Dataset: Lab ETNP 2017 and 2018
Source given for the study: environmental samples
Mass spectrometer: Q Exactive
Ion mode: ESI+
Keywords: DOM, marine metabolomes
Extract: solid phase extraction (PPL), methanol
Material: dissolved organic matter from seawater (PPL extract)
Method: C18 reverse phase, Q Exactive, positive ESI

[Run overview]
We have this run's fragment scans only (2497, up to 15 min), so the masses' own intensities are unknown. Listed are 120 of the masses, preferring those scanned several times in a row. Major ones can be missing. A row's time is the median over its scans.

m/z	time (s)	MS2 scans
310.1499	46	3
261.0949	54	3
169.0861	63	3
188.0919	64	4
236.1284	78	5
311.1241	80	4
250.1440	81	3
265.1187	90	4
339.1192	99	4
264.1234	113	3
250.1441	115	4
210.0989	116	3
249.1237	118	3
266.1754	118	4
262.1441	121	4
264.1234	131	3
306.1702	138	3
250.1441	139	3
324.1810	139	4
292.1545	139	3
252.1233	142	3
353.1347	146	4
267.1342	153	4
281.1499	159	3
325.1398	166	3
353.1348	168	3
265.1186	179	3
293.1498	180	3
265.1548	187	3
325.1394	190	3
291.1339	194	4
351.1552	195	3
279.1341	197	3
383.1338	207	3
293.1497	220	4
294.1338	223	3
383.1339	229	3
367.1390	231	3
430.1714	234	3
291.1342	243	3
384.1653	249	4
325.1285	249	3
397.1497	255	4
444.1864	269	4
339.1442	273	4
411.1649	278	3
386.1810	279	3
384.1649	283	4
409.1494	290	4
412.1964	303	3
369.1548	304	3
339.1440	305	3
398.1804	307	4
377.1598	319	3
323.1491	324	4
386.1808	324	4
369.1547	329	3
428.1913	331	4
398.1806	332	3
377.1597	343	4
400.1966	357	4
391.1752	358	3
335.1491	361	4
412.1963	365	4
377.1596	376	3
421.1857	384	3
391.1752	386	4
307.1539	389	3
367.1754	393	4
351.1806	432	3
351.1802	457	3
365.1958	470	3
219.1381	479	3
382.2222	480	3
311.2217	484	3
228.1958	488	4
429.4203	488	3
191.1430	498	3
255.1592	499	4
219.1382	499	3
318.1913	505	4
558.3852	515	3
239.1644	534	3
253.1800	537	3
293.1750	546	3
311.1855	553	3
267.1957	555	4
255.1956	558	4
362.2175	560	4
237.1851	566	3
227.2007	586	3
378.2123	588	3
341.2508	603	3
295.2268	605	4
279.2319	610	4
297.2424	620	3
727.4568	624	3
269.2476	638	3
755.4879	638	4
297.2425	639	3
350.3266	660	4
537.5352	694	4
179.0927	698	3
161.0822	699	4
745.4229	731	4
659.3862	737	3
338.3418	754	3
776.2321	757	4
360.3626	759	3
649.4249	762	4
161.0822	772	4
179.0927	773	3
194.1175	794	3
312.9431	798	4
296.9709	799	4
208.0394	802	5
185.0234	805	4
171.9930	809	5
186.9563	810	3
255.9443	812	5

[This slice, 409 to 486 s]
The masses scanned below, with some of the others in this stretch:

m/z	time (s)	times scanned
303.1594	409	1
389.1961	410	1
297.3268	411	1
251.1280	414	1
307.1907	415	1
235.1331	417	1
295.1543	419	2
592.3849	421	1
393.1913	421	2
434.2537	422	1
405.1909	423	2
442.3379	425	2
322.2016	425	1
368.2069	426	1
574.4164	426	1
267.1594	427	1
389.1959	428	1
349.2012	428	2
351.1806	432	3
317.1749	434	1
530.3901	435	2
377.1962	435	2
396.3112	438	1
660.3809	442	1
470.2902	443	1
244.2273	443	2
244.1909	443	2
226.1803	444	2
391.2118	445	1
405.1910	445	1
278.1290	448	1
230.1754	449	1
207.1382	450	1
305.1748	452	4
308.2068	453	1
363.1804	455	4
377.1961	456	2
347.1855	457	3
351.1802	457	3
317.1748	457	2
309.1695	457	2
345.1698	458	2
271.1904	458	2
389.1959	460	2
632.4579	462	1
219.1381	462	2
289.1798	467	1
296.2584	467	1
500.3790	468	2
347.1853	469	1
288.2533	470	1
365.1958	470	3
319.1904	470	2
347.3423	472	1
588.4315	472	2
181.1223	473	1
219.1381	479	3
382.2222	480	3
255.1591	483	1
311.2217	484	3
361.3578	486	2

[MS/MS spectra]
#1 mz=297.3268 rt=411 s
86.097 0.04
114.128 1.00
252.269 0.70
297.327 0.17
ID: Ion C19H41N2+, likely [M+H]+ of C19H40N2; structure open. Likely class: Organonitrogen compounds.
Peak assignments:
- 297.327 = precursor
- 252.269 = C17H34N+ (loss of C2H7N)
- 114.128 = C7H16N+ (loss of C12H25N)
- 86.097 = C5H12N+
Possible structures for C19H40N2 [M+H]+ (probability):
- CN(C)CCCCCNC1CCCCCCCCCCC1 (in silico) 13%
- something else 87%

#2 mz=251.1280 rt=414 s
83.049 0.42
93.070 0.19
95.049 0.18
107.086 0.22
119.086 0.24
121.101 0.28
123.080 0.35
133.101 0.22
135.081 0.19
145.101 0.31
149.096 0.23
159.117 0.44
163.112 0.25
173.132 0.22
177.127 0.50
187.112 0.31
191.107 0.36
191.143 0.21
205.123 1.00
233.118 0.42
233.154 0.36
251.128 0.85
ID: Level 3: related to the [M+H]+ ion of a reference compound, CC(C(=O)O)=C1CCC2(C)CCC(=O)C(C)C2C1=O, with -CH2 (-14.0157 Da). That gives C14H18O4 ([M+H]+). The link is tentative.
Peak assignments:
- 251.128 = precursor
- 233.118 = C14H17O3+ (loss of H2O)
- 205.123 = C13H17O2+ (loss of CH2O2)
- 191.107 = C12H15O2+ (loss of C2H4O2)
- 187.112 = C13H15O+ (loss of CH2O2 + H2O)
- 177.127 = C12H17O+ (loss of C2H2O3)
- 173.132 = C13H17+ (loss of CH2O4)
- 163.112 = C11H15O+ (loss of C3H4O3)
- 159.117 = C12H15+ (loss of C2H4O4)
- 149.096 = C10H13O+ (loss of C4H6O3)
- 145.101 = C11H13+ (loss of C3H6O4)
- 135.081 = C9H11O+ (loss of C5H8O3)
- 133.101 = C10H13+ (loss of C4H6O4)
- 119.086 = C9H11+ (loss of C5H8O4)
- 107.086 = C8H11+ (loss of C6H8O4)
- 95.049 = C6H7O+ (loss of C8H12O3)
- 93.070 = C7H9+ (loss of C7H10O4)
- 83.049 = C5H7O+ (loss of C9H12O3)

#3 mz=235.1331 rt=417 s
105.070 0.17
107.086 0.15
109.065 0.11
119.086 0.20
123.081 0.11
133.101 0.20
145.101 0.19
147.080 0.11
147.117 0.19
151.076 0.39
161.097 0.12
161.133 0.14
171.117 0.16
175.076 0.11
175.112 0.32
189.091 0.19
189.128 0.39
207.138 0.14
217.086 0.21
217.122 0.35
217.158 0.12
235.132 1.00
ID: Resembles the [M+H-H2O]+ spectrum of artemisinin (CC1CCC2C(C)C(=O)OC3OC4(C)CCC1C32OO4, m/z 265.1434); the precursor differs by -CH2O. Ion formula C14H19O3+. The formula is firmer than the structure.
Peak assignments:
- 235.132 = precursor
- 217.122 = C14H17O2+ (loss of H2O)
- 207.138 = C13H19O2+ (loss of CO)
- 189.128 = C13H17O+ (loss of CH2O2)
- 189.091 = C12H13O2+ (loss of C2H6O)
- 175.112 = C12H15O+ (loss of C2H4O2)
- 171.117 = C13H15+ (loss of CH2O2 + H2O)
- 161.133 = C12H17+ (loss of C2H2O3)
- 161.097 = C11H13O+ (loss of C3H6O2)
- 151.076 = C9H11O2+ (loss of C5H8O)
- 147.117 = C11H15+ (loss of C3H4O3)
- 147.080 = C10H11O+ (loss of C4H8O2)
- 145.101 = C11H13+ (loss of C3H6O3)
- 133.101 = C10H13+ (loss of C4H6O3)
- 119.086 = C9H11+ (loss of C5H8O3)
- 109.065 = C7H9O+ (loss of C7H10O2)
- 107.086 = C8H11+ (loss of C6H8O3)
- 105.070 = C8H9+ (loss of C6H10O3)

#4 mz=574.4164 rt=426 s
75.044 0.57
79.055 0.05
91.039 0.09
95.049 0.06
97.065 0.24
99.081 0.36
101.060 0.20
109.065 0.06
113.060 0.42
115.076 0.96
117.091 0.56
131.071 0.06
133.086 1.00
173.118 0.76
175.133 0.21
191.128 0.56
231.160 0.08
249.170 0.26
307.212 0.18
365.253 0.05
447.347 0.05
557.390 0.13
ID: Ion C27H60NO11+, likely [M+NH4]+ of C27H56O11; structure open.
Peak assignments:
- 557.390 = C27H57O11+ (loss of NH3)
- 307.212 = C15H31O6+
- 249.170 = C12H25O5+
- 231.160 = C12H23O4+
- 191.128 = C9H19O4+
- 175.133 = C9H19O3+
- 173.118 = C9H17O3+
- 133.086 = C6H13O3+
- 131.071 = C6H11O3+
- 117.091 = C6H13O2+
- 115.076 = C6H11O2+
- 113.060 = C6H9O2+
- 109.065 = C7H9O+
- 101.060 = C5H9O2+
- 99.081 = C6H11O+
- 97.065 = C6H9O+
- 95.049 = C6H7O+
- 91.039 = C3H7O3+
- 79.055 = C6H7+
- 75.044 = C3H7O2+

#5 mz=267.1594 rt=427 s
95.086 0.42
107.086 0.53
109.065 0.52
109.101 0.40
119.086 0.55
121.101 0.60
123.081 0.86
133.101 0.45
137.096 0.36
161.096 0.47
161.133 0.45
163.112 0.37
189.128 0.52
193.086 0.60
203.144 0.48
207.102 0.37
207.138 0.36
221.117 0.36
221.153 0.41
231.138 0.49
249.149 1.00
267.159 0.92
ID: Level 3: related to the [M+H]+ ion of parthenolide, C=C1C(=O)OC2C1CCC(C)=CCCC1(C)OC21, with +H2O (+18.0106 Da). That gives C15H23O4+. Treat the relationship as a lead only.
Peak assignments:
- 267.159 = precursor
- 249.149 = C15H21O3+ (loss of H2O)
- 231.138 = C15H19O2+ (loss of 2 H2O)
- 221.153 = C14H21O2+ (loss of CH2O2)
- 221.117 = C13H17O3+ (loss of C2H6O)
- 207.138 = C13H19O2+ (loss of C2H4O2)
- 207.102 = C12H15O3+ (loss of C3H8O)
- 203.144 = C14H19O+ (loss of CH2O2 + H2O)
- 193.086 = C11H13O3+ (loss of C4H10O)
- 189.128 = C13H17O+ (loss of C2H6O3)
- 163.112 = C11H15O+ (loss of C4H8O3)
- 161.133 = C12H17+ (loss of C3H6O4)
- 161.096 = C11H13O+ (loss of C4H10O3)
- 137.096 = C9H13O+ (loss of C6H10O3)
- 133.101 = C10H13+ (loss of C5H10O4)
- 119.086 = C9H11+ (loss of C6H12O4)
- 109.101 = C8H13+ (loss of C7H10O4)
- 109.065 = C7H9O+ (loss of C8H14O3)
- 107.086 = C8H11+ (loss of C7H12O4)
- 95.086 = C7H11+ (loss of C8H12O4)

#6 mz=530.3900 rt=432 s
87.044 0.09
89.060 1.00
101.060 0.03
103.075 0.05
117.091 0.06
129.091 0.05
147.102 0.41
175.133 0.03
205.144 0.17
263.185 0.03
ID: Ion C25H56NO10+, likely [M+NH4]+ of C25H52O10; structure open. Likely class: Organooxygen compounds.
Peak assignments:
- 205.144 = C10H21O4+
- 147.102 = C7H15O3+
- 129.091 = C7H13O2+
- 117.091 = C6H13O2+
- 103.075 = C5H11O2+
- 89.060 = C4H9O2+
- 87.044 = C4H7O2+
Possible structures for C25H52O10 [M+NH4]+ (probability):
- CC(CO)OCC(C)OCC(C)OCC(C)OCC(C)OCC(C)OCC(C)OCCOCCO (in silico) 16%
- CC(O)COC(C)COC(C)COC(C)COC(C)COC(C)COC(C)COCCOCCO (in silico) 3%
- something else 81%

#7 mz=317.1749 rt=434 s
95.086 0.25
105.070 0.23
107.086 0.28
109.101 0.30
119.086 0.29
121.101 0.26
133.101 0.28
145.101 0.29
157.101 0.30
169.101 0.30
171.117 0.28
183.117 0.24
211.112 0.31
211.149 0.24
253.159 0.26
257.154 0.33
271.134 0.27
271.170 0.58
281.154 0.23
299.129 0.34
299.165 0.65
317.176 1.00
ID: Ion C19H25O4+, likely [M+H]+ of C19H24O4; structure open.
Peak assignments:
- 317.176 = precursor
- 299.165 = C19H23O3+ (loss of H2O)
- 281.154 = C19H21O2+ (loss of 2 H2O)
- 271.170 = C18H23O2+ (loss of CH2O2)
- 271.134 = C17H19O3+ (loss of C2H6O)
- 257.154 = C17H21O2+ (loss of C2H4O2)
- 253.159 = C18H21O+ (loss of CH2O2 + H2O)
- 211.149 = C16H19+ (loss of C3H6O4)
- 211.112 = C15H15O+ (loss of C4H10O3)
- 183.117 = C14H15+ (loss of C5H10O4)
- 171.117 = C13H15+ (loss of C6H10O4)
- 169.101 = C13H13+ (loss of C6H12O4)
- 157.101 = C12H13+ (loss of C7H12O4)
- 145.101 = C11H13+ (loss of C8H12O4)
- 133.101 = C10H13+ (loss of C9H12O4)
- 119.086 = C9H11+ (loss of C10H14O4)
- 109.101 = C8H13+
- 107.086 = C8H11+
- 105.070 = C8H9+
- 95.086 = C7H11+

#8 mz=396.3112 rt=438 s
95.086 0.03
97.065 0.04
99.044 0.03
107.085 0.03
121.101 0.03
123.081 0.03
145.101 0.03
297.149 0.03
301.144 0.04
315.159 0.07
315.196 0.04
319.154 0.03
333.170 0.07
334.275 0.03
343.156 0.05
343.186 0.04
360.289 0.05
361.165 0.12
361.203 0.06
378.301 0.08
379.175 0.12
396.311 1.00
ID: Tentative composition C23H42NO4+.

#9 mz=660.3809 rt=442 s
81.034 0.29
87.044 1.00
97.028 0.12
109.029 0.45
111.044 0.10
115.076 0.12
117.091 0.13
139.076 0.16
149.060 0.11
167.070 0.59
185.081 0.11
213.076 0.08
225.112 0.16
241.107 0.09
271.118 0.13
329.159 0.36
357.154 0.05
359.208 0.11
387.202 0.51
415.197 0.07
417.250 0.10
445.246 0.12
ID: Small ions: 167.070 C9H11O3+, 139.076 C8H11O2+, 117.091 C6H13O2+, 115.076 C6H11O2+, 111.044 C6H7O2+, 109.029 C6H5O2+, 97.028 C5H5O2+, 87.044 C4H7O2+, 81.034 C5H5O+.

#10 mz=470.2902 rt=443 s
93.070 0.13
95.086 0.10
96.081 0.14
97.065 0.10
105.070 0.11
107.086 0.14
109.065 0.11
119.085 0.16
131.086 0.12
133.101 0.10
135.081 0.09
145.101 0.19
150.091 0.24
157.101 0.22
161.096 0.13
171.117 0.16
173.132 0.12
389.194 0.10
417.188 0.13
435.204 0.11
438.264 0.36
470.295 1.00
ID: Losses from the precursor: CH4O to 438.264. Ranked ion formulas (unconfirmed): C28H40NO5+, score 0.73. If C28H40NO5+: assigned product ions: 438.264 C27H36NO4+, 173.132 C13H17+, 171.117 C13H15+, 161.096 C11H13O+, 157.101 C12H13+, 150.091 C9H12NO+, 145.101 C11H13+, 135.081 C9H11O+, 133.101 C10H13+, 131.086 C10H11+, 119.085 C9H11+, 109.065 C7H9O+, 107.086 C8H11+, 105.070 C8H9+, 97.065 C6H9O+, 96.081 C6H10N+, 95.086 C7H11+, 93.070 C7H9+.

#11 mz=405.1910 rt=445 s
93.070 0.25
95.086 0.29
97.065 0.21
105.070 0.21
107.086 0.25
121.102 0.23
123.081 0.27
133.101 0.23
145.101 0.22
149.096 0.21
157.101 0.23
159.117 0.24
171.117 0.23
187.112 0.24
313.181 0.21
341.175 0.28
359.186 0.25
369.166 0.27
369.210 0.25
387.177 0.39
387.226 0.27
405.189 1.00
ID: Ion C22H29O7+, likely [M+H]+ of C22H28O7; structure open.
Peak assignments:
- 405.189 = precursor
- 359.186 = C21H27O5+ (loss of CH2O2)
- 341.175 = C21H25O4+ (loss of CH2O2 + H2O)
- 187.112 = C13H15O+
- 171.117 = C13H15+
- 159.117 = C12H15+
- 157.101 = C12H13+
- 149.096 = C10H13O+
- 145.101 = C11H13+
- 133.101 = C10H13+
- 107.086 = C8H11+
- 105.070 = C8H9+
- 97.065 = C6H9O+
- 95.086 = C7H11+
- 93.070 = C7H9+

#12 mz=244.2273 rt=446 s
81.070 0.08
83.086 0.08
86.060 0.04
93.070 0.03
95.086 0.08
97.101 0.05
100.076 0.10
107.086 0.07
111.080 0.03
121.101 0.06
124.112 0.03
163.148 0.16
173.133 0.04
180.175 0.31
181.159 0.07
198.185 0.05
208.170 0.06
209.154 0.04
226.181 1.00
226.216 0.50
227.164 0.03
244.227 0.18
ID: Ion C14H30NO2+, likely [M+H]+ of C14H29NO2; structure open.
Peak assignments:
- 244.227 = precursor
- 226.216 = C14H28NO+ (loss of H2O)
- 198.185 = C12H24NO+ (loss of C2H6O)
- 181.159 = C12H21O+
- 180.175 = C12H22N+
- 163.148 = C12H19+
- 107.086 = C8H11+
- 100.076 = C5H10NO+ (loss of C9H20O)
- 97.101 = C7H13+ (loss of C7H17NO2)
- 95.086 = C7H11+
- 86.060 = C4H8NO+ (loss of C10H22O)
- 83.086 = C6H11+ (loss of C8H19NO2)
- 81.070 = C6H9+

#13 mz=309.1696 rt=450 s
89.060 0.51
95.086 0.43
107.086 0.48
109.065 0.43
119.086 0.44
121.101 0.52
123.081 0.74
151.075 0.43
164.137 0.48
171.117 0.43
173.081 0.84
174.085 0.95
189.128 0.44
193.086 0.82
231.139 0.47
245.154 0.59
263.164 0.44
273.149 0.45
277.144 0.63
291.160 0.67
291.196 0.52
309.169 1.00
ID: The ion is C17H25O5+. A better scan would help confirm this.
Peak assignments:
- 309.169 = precursor
- 291.160 = C17H23O4+ (loss of H2O)
- 277.144 = C16H21O4+ (loss of CH4O)
- 273.149 = C17H21O3+ (loss of 2 H2O)
- 263.164 = C16H23O3+ (loss of CH2O2)
- 245.154 = C16H21O2+ (loss of CH2O2 + H2O)
- 231.139 = C15H19O2+ (loss of C2H6O3)
- 193.086 = C11H13O3+ (loss of C6H12O2)
- 189.128 = C13H17O+ (loss of C4H8O4)
- 173.081 = C8H13O4+ (loss of C9H12O)
- 171.117 = C13H15+ (loss of C4H10O5)
- 151.075 = C9H11O2+ (loss of C8H14O3)
- 119.086 = C9H11+ (loss of C8H14O5)
- 109.065 = C7H9O+
- 107.086 = C8H11+
- 95.086 = C7H11+

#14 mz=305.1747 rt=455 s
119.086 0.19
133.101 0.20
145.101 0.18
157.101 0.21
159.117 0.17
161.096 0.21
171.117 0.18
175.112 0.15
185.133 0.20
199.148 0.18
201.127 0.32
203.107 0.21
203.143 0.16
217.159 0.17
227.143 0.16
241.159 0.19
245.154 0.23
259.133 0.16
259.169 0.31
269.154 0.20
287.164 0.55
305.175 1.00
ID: The ion is C18H25O4+. A better scan would help confirm this.
Peak assignments:
- 305.175 = precursor
- 287.164 = C18H23O3+ (loss of H2O)
- 269.154 = C18H21O2+ (loss of 2 H2O)
- 259.169 = C17H23O2+ (loss of CH2O2)
- 259.133 = C16H19O3+ (loss of C2H6O)
- 245.154 = C16H21O2+ (loss of C2H4O2)
- 241.159 = C17H21O+ (loss of CH2O2 + H2O)
- 227.143 = C16H19O+ (loss of C2H6O3)
- 217.159 = C15H21O+ (loss of C3H4O3)
- 203.143 = C14H19O+ (loss of C4H6O3)
- 203.107 = C13H15O2+ (loss of C5H10O2)
- 201.127 = C14H17O+ (loss of C4H8O3)
- 199.148 = C15H19+ (loss of C3H6O4)
- 185.133 = C14H17+ (loss of C4H8O4)
- 175.112 = C12H15O+ (loss of C6H10O3)
- 171.117 = C13H15+ (loss of C5H10O4)
- 161.096 = C11H13O+ (loss of C7H12O3)
- 159.117 = C12H15+ (loss of C6H10O4)
- 157.101 = C12H13+ (loss of C6H12O4)
- 145.101 = C11H13+ (loss of C7H12O4)
- 133.101 = C10H13+ (loss of C8H12O4)
- 119.086 = C9H11+ (loss of C9H14O4)

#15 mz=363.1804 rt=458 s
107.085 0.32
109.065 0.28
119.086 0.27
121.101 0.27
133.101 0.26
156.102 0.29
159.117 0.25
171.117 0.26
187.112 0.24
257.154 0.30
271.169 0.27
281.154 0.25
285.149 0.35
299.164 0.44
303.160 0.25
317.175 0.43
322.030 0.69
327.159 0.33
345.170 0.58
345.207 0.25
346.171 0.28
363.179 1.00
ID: Ion C20H27O6+, likely [M+H]+ of C20H26O6; structure open.
Peak assignments:
- 363.179 = precursor
- 345.170 = C20H25O5+ (loss of H2O)
- 327.159 = C20H23O4+ (loss of 2 H2O)
- 317.175 = C19H25O4+ (loss of CH2O2)
- 303.160 = C18H23O4+ (loss of C2H4O2)
- 299.164 = C19H23O3+ (loss of CH2O2 + H2O)
- 285.149 = C18H21O3+ (loss of C2H6O3)
- 281.154 = C19H21O2+
- 271.169 = C18H23O2+ (loss of C2H4O4)
- 257.154 = C17H21O2+ (loss of C3H6O4)
- 187.112 = C13H15O+ (loss of C7H12O5)
- 171.117 = C13H15+ (loss of C7H12O6)
- 159.117 = C12H15+
- 133.101 = C10H13+
- 119.086 = C9H11+
- 109.065 = C7H9O+
- 107.085 = C8H11+

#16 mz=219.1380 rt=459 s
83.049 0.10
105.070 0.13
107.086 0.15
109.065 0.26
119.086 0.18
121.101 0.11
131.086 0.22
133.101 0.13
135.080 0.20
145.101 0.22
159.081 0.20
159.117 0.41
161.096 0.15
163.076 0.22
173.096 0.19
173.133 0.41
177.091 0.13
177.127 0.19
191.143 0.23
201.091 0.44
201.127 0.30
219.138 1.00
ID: The ion is C14H19O2+.
Peak assignments:
- 219.138 = precursor
- 201.127 = C14H17O+ (loss of H2O)
- 191.143 = C13H19O+ (loss of CO)
- 177.127 = C12H17O+ (loss of C2H2O)
- 177.091 = C11H13O2+ (loss of C3H6)
- 173.133 = C13H17+ (loss of CH2O2)
- 173.096 = C12H13O+ (loss of C2H6O)
- 163.076 = C10H11O2+ (loss of C4H8)
- 161.096 = C11H13O+ (loss of C3H6O)
- 159.117 = C12H15+ (loss of C2H4O2)
- 159.081 = C11H11O+ (loss of C3H8O)
- 145.101 = C11H13+ (loss of C3H6O2)
- 135.080 = C9H11O+ (loss of C5H8O)
- 133.101 = C10H13+ (loss of C4H6O2)
- 131.086 = C10H11+ (loss of C4H8O2)
- 119.086 = C9H11+ (loss of C5H8O2)
- 109.065 = C7H9O+ (loss of C7H10O)
- 107.086 = C8H11+ (loss of C6H8O2)
- 105.070 = C8H9+ (loss of C6H10O2)
- 83.049 = C5H7O+ (loss of C9H12O)

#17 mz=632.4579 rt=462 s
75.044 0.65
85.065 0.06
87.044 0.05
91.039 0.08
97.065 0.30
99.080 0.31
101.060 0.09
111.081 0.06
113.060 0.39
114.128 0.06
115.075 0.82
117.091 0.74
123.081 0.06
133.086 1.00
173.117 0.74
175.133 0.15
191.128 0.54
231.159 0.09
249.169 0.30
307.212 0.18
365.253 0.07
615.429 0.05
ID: Tentatively CC(O)COC(C)COC(C)COC(COCC(C)OCC(C)OC(C)CO)COCC(C)OCC(C)OC(C)CO or a related isomer (C30H62O12, [M+NH4]+).
Peak assignments:
- 307.212 = C15H31O6+
- 249.169 = C12H25O5+
- 231.159 = C12H23O4+
- 191.128 = C9H19O4+
- 175.133 = C9H19O3+
- 173.117 = C9H17O3+
- 133.086 = C6H13O3+
- 117.091 = C6H13O2+
- 115.075 = C6H11O2+
- 113.060 = C6H9O2+
- 111.081 = C7H11O+
- 101.060 = C5H9O2+
- 99.080 = C6H11O+
- 97.065 = C6H9O+
- 91.039 = C3H7O3+
- 87.044 = C4H7O2+
- 85.065 = C5H9O+
- 75.044 = C3H7O2+

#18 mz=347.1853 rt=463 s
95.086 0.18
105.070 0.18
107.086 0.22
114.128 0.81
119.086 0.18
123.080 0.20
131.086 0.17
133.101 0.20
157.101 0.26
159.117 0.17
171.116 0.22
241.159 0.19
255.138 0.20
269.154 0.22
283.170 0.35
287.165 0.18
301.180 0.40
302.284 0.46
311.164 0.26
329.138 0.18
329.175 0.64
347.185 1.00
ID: The ion is C20H27O5+.
Peak assignments:
- 347.185 = precursor
- 329.175 = C20H25O4+ (loss of H2O)
- 311.164 = C20H23O3+ (loss of 2 H2O)
- 301.180 = C19H25O3+ (loss of CH2O2)
- 287.165 = C18H23O3+ (loss of C2H4O2)
- 283.170 = C19H23O2+ (loss of CH2O2 + H2O)
- 269.154 = C18H21O2+ (loss of C2H6O3)
- 255.138 = C17H19O2+ (loss of C3H8O3)
- 241.159 = C17H21O+ (loss of C3H6O4)
- 171.116 = C13H15+ (loss of C7H12O5)
- 159.117 = C12H15+ (loss of C8H12O5)
- 157.101 = C12H13+ (loss of C8H14O5)
- 133.101 = C10H13+
- 131.086 = C10H11+
- 119.086 = C9H11+
- 107.086 = C8H11+
- 105.070 = C8H9+
- 95.086 = C7H11+

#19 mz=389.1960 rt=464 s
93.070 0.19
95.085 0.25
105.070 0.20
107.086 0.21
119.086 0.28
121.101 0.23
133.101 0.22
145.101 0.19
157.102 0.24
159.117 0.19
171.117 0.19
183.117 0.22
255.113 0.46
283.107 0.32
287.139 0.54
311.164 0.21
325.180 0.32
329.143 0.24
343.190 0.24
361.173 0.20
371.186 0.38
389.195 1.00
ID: The ion is C22H29O6+.
Peak assignments:
- 389.195 = precursor
- 371.186 = C22H27O5+ (loss of H2O)
- 343.190 = C21H27O4+ (loss of CH2O2)
- 325.180 = C21H25O3+ (loss of CH2O2 + H2O)
- 311.164 = C20H23O3+ (loss of C2H6O3)
- 183.117 = C14H15+
- 171.117 = C13H15+
- 159.117 = C12H15+
- 157.102 = C12H13+
- 145.101 = C11H13+
- 133.101 = C10H13+
- 119.086 = C9H11+
- 107.086 = C8H11+
- 105.070 = C8H9+
- 95.085 = C7H11+
- 93.070 = C7H9+

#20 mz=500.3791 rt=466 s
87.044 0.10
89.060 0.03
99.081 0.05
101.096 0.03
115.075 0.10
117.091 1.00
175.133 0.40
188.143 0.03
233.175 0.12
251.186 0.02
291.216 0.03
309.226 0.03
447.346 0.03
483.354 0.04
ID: Likely PPG (8), CC(O)COC(C)COC(C)COC(C)COC(C)COC(C)COC(C)COC(C)CO (C24H50O9, [M+NH4]+). Likely class: Organooxygen compounds.
Peak assignments:
- 483.354 = C24H51O9+ (loss of NH3)
- 233.175 = C12H25O4+
- 175.133 = C9H19O3+
- 117.091 = C6H13O2+
- 115.075 = C6H11O2+
- 99.081 = C6H11O+
- 87.044 = C4H7O2+
Possible structures for C24H50O9 [M+NH4]+ (probability):
- PPG (8), CC(O)COC(C)COC(C)COC(C)COC(C)COC(C)COC(C)COC(C)CO 76%
- OCCCOCCCOCCCOCCCOCCCOCCCOCCCOCCCO 5%
- CC(O)COC(C)COC(C)COC(C)COCC(C)OCC(C)OCC(C)OCC(C)O 4%
- something else 15%

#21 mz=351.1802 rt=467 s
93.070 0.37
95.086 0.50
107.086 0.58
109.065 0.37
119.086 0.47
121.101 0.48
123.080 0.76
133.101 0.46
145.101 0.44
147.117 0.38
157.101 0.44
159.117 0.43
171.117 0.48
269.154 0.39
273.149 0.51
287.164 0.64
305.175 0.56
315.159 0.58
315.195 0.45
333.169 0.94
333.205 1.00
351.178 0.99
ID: Ion C19H27O6+, likely [M+H]+ of C19H26O6; structure open.
Peak assignments:
- 351.178 = precursor
- 333.169 = C19H25O5+ (loss of H2O)
- 315.159 = C19H23O4+ (loss of 2 H2O)
- 305.175 = C18H25O4+ (loss of CH2O2)
- 287.164 = C18H23O3+ (loss of CH2O2 + H2O)
- 273.149 = C17H21O3+ (loss of C2H6O3)
- 269.154 = C18H21O2+
- 171.117 = C13H15+ (loss of C6H12O6)
- 159.117 = C12H15+ (loss of C7H12O6)
- 157.101 = C12H13+ (loss of C7H14O6)
- 147.117 = C11H15+
- 145.101 = C11H13+
- 133.101 = C10H13+
- 119.086 = C9H11+
- 109.065 = C7H9O+
- 107.086 = C8H11+
- 95.086 = C7H11+
- 93.070 = C7H9+

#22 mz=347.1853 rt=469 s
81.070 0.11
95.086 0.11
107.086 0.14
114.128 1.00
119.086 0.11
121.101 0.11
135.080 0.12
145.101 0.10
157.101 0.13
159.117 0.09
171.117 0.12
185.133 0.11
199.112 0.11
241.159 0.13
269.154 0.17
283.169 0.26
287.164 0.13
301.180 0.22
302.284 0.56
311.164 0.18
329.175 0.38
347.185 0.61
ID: The ion is C20H27O5+.
Peak assignments:
- 347.185 = precursor
- 329.175 = C20H25O4+ (loss of H2O)
- 311.164 = C20H23O3+ (loss of 2 H2O)
- 301.180 = C19H25O3+ (loss of CH2O2)
- 287.164 = C18H23O3+ (loss of C2H4O2)
- 283.169 = C19H23O2+ (loss of CH2O2 + H2O)
- 269.154 = C18H21O2+ (loss of C2H6O3)
- 241.159 = C17H21O+ (loss of C3H6O4)
- 199.112 = C14H15O+ (loss of C6H12O4)
- 185.133 = C14H17+ (loss of C6H10O5)
- 171.117 = C13H15+ (loss of C7H12O5)
- 159.117 = C12H15+ (loss of C8H12O5)
- 157.101 = C12H13+ (loss of C8H14O5)
- 145.101 = C11H13+
- 135.080 = C9H11O+
- 119.086 = C9H11+
- 107.086 = C8H11+
- 95.086 = C7H11+
- 81.070 = C6H9+

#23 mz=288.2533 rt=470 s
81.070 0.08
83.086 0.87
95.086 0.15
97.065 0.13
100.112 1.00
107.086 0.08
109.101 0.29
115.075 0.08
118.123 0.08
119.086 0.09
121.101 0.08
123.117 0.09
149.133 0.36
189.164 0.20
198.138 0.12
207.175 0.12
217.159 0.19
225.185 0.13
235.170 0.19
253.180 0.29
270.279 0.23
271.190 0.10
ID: Tentative composition C16H34NO3+.
Peak assignments:
- 225.185 = C14H25O2+
- 207.175 = C14H23O+
- 189.164 = C14H21+
- 149.133 = C11H17+
- 123.117 = C9H15+
- 119.086 = C9H11+
- 118.123 = C6H16NO+ (loss of C10H18O2)
- 115.075 = C6H11O2+ (loss of C10H23NO)
- 109.101 = C8H13+
- 107.086 = C8H11+
- 100.112 = C6H14N+ (loss of C10H20O3)
- 97.065 = C6H9O+
- 95.086 = C7H11+
- 83.086 = C6H11+
- 81.070 = C6H9+

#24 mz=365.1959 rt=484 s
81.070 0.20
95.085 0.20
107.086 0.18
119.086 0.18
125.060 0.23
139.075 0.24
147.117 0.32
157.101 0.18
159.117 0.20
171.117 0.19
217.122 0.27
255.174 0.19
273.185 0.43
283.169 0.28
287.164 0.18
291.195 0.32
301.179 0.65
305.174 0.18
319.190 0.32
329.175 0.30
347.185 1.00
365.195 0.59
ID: The ion is C20H29O6+.
Peak assignments:
- 365.195 = precursor
- 347.185 = C20H27O5+ (loss of H2O)
- 329.175 = C20H25O4+ (loss of 2 H2O)
- 319.190 = C19H27O4+ (loss of CH2O2)
- 305.174 = C18H25O4+ (loss of C2H4O2)
- 301.179 = C19H25O3+ (loss of CH2O2 + H2O)
- 291.195 = C18H27O3+ (loss of C2H2O3)
- 287.164 = C18H23O3+ (loss of C2H6O3)
- 283.169 = C19H23O2+
- 273.185 = C18H25O2+ (loss of C2H4O4)
- 255.174 = C18H23O+ (loss of C2H6O5)
- 217.122 = C14H17O2+ (loss of C6H12O4)
- 171.117 = C13H15+ (loss of C7H14O6)
- 159.117 = C12H15+
- 157.101 = C12H13+
- 147.117 = C11H15+
- 139.075 = C8H11O2+
- 125.060 = C7H9O2+
- 119.086 = C9H11+
- 107.086 = C8H11+
- 95.085 = C7H11+
- 81.070 = C6H9+

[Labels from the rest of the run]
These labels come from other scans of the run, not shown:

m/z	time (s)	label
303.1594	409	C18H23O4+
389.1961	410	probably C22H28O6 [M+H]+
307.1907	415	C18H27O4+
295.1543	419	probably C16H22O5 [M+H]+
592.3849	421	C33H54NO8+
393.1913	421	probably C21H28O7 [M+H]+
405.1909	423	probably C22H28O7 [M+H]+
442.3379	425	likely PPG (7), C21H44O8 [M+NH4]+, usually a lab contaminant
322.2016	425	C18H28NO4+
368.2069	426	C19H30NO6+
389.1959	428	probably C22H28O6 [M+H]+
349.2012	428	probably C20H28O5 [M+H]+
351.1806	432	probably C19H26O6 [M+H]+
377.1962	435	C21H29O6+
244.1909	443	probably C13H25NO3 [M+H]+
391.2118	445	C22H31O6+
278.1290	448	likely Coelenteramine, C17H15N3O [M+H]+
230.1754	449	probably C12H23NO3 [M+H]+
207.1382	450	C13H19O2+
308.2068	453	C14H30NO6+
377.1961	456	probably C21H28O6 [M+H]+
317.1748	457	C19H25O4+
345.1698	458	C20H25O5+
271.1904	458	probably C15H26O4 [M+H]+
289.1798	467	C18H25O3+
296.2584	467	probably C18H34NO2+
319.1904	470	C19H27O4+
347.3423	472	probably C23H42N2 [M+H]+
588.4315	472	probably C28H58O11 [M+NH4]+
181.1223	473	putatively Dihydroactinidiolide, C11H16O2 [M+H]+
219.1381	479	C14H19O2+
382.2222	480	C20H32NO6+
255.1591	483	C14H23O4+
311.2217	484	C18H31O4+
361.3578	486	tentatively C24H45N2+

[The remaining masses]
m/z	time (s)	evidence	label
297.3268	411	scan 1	probably C19H40N2 [M+H]+
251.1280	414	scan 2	probably C14H18O4 [M+H]+
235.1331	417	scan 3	C14H19O3+
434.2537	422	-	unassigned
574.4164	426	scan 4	probably C27H56O11 [M+NH4]+
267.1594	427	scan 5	C15H23O4+
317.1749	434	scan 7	probably C19H24O4 [M+H]+
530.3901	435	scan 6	probably C25H52O10 [M+NH4]+
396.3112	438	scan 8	tentatively C23H42NO4+
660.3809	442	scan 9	unassigned
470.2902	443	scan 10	unassigned
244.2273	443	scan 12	probably C14H29NO2 [M+H]+
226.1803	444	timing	probably [M+H-H2O]+ of the molecule that gives 244.1909 (C13H25NO3)
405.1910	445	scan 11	probably C22H28O7 [M+H]+
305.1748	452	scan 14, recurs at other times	probably C18H25O4+ (perhaps background, or a peak's tail)
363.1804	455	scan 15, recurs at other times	probably C20H26O6 [M+H]+ (perhaps background, or a peak's tail)
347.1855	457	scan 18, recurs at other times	C20H27O5+ (perhaps background, or a peak's tail)
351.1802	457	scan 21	probably C19H26O6 [M+H]+
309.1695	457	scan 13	probably C17H25O5+
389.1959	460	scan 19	C22H29O6+
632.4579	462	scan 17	tentatively CC(O)COC(C)COC(C)COC(COCC(C)OCC(C)OC(C)CO)COCC(C)OCC(C)OC(C)CO or an isomer, C30H62O12 [M+NH4]+, usually a lab contaminant
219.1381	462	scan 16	C14H19O2+
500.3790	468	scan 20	likely PPG (8), C24H50O9 [M+NH4]+, usually a lab contaminant
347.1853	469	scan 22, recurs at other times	C20H27O5+ (perhaps background, or a peak's tail)
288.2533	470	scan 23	tentatively C16H34NO3+
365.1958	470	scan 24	C20H29O6+

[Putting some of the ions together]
- At 443 s, 2 masses probably come from one molecule, C13H25NO3: 244.1909 [M+H]+ and 226.1803 [M+H-H2O]+.